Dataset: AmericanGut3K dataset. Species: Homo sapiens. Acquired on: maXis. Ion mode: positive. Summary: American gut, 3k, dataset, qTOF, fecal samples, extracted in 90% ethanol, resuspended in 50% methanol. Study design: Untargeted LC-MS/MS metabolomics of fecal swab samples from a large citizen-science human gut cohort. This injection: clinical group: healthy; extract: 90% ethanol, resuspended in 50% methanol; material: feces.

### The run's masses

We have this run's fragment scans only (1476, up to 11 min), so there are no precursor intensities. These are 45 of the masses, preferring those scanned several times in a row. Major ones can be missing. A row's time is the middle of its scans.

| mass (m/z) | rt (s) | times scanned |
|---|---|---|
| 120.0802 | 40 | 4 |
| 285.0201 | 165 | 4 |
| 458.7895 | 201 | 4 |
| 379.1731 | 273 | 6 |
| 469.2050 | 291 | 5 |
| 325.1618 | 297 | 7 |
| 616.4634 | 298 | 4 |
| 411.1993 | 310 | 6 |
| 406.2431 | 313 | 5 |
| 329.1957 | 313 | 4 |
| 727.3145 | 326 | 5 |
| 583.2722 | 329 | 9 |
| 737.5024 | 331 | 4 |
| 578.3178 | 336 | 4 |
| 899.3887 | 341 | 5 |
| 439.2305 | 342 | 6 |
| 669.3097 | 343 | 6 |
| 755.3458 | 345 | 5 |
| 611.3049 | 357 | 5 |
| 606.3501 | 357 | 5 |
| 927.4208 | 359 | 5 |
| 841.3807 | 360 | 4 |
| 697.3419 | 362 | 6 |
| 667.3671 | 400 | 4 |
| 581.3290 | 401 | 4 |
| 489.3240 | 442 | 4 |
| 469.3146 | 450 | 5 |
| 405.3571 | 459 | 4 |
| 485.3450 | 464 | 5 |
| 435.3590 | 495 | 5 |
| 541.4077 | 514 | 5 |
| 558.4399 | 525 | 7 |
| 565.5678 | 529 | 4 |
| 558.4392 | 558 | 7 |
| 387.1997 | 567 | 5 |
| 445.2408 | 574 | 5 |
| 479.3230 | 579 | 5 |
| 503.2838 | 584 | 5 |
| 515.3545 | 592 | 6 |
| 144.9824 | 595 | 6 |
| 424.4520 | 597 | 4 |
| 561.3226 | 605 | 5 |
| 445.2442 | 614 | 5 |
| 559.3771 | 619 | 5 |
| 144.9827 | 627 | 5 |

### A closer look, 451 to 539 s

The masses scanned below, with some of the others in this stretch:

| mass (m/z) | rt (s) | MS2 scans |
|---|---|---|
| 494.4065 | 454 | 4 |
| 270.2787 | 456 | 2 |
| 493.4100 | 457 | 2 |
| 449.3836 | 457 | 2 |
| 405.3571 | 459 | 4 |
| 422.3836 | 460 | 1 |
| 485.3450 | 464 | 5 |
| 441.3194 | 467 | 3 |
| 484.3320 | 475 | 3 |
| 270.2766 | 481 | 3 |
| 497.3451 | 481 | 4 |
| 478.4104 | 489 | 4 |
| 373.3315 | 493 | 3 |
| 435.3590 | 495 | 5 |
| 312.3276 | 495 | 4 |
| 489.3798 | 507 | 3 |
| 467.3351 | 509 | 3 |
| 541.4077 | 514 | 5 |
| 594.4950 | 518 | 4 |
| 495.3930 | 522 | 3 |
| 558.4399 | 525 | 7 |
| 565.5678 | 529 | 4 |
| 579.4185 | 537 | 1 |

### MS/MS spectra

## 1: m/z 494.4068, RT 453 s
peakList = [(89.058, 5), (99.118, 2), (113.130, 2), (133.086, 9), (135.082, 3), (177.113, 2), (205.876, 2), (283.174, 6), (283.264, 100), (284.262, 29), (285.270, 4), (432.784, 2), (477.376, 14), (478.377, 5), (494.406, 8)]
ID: Composition C26H56NO7+; not identified further. Some main peaks are unassigned, so the spectrum may be mixed.

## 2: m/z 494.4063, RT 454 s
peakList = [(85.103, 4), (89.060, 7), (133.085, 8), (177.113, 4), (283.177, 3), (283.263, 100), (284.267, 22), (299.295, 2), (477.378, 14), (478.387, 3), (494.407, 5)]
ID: Composition C26H56NO7+; not identified further. Some main peaks are unassigned, so the spectrum may be mixed.

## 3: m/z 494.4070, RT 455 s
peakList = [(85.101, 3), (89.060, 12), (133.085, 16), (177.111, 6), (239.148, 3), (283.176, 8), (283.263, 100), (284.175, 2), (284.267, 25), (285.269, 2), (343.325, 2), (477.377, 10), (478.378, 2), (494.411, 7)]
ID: Composition C26H56NO7+; not identified further. Some main peaks are unassigned, so the spectrum may be mixed.

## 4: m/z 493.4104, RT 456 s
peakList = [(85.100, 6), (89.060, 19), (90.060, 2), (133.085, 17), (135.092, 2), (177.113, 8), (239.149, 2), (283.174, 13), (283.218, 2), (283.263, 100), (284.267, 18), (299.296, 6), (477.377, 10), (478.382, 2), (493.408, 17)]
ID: Likely formula C27H56O7 ([M+H]+, ion C27H57O7+). Some main peaks are unassigned, so the spectrum may be mixed.

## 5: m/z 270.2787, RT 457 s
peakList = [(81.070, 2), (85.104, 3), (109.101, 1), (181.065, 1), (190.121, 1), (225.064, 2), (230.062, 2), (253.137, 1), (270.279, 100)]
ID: Composition C17H36NO+; not identified further. This scan alone may not settle the call.

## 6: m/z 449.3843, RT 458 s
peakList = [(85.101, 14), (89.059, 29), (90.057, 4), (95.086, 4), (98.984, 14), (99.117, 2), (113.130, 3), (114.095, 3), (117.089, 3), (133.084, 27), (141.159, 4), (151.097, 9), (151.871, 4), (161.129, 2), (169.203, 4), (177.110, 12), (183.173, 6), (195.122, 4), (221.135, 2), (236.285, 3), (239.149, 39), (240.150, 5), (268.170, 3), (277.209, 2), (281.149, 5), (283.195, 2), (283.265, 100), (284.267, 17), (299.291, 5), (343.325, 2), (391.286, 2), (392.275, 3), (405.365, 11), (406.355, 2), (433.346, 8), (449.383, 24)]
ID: Tentative composition C25H53O6+. This scan alone may not settle the call. Some main peaks are unassigned, so the spectrum may be mixed.

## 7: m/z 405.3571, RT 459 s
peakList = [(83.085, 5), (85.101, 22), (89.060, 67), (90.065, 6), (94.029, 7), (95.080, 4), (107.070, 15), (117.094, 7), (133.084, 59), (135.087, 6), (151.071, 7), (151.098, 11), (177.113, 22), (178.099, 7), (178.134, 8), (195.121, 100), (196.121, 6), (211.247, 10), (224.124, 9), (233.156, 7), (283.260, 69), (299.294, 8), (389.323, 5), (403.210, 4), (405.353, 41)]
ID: Likely formula C23H48O5 ([M+H]+, ion C23H49O5+). This scan alone may not settle the call.
Fragment ions: 405.353: C23H49O5+ (precursor); 389.323: C22H45O5+ (loss of CH4); 299.294: C19H39O2+; 195.121: C8H19O5+; 107.070: C4H11O3+; 85.101: C6H13+; 83.085: C6H11+
Possible structures for C23H48O5 [M+H]+ (probability): 2-[2-[2-(2-pentadecoxyethoxy)ethoxy]ethoxy]ethanol, CCCCCCCCCCCCCCCOCCOCCOCCOCCO 37%; CC(C)CCCC(C)CCCC(C)CCOCCOCCOCCOCCO 3%; none of these 60%

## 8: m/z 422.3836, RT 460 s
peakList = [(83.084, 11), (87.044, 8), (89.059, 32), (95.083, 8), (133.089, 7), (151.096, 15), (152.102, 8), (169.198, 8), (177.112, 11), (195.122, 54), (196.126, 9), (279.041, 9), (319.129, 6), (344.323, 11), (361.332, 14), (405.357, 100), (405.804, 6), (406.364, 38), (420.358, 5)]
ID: Comes out with scan 7, and the two masses fit one molecule, C23H48O5, as [M+H]+ there and [M+NH4]+ here. [M+NH4]+ of C23H48O5; a weak lead is 2-[2-[2-(2-pentadecoxyethoxy)ethoxy]ethoxy]ethanol, CCCCCCCCCCCCCCCOCCOCCOCCOCCO or something close to it. Likely class: Organooxygen compounds.
Fragment ions: 405.357: C23H49O5+ (loss of NH3); 361.332: C21H45O4+ (loss of C2H7NO); 195.122: C8H19O5+; 151.096: C6H15O4+; 87.044: C4H7O2+

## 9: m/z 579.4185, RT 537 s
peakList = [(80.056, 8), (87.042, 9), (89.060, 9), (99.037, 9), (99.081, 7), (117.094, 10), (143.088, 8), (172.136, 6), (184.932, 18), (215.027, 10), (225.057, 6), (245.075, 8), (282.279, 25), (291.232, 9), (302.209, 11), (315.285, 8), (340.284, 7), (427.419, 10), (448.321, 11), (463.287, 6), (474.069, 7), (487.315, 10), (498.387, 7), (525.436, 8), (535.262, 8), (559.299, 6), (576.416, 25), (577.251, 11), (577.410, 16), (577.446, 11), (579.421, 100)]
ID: By mass alone: 99.081 C6H11O+, 89.060 C4H9O2+.

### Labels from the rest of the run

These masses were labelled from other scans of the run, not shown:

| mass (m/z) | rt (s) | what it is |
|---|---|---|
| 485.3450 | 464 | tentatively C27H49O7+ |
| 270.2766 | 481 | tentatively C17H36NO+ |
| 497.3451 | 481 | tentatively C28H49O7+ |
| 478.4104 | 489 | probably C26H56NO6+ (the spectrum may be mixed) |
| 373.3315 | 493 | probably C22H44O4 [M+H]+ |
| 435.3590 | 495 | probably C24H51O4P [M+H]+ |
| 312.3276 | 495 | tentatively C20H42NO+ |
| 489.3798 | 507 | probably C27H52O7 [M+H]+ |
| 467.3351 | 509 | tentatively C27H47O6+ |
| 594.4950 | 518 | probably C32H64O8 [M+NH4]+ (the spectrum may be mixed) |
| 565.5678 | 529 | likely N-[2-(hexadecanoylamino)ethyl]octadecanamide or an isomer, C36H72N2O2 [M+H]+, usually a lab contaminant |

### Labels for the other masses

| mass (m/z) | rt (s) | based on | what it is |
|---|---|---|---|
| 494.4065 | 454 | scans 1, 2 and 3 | probably C26H56NO7+ (the spectrum may be mixed) |
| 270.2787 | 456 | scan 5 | probably C17H36NO+ |
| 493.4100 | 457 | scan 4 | probably C27H56O7 [M+H]+ (the spectrum may be mixed) |
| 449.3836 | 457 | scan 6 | tentatively C25H53O6+ (the spectrum may be mixed) |
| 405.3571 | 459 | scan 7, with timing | probably [M+H]+ of the molecule that gives 422.3836 (C23H48O5), usually a lab contaminant |
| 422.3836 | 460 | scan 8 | tentatively 2-[2-[2-(2-pentadecoxyethoxy)ethoxy]ethoxy]ethanol or an isomer, C23H48O5 [M+NH4]+, usually a lab contaminant |
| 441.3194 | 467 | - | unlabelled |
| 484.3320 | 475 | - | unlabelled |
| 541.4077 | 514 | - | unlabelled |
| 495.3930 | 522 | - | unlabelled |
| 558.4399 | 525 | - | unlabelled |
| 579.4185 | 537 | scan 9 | unlabelled |

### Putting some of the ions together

- At 460 s, 2 masses probably come from one molecule, tentatively 2-[2-[2-(2-pentadecoxyethoxy)ethoxy]ethoxy]ethanol or an isomer (C23H48O5), usually a lab contaminant: 422.3836 [M+NH4]+ and 405.3571 [M+H]+.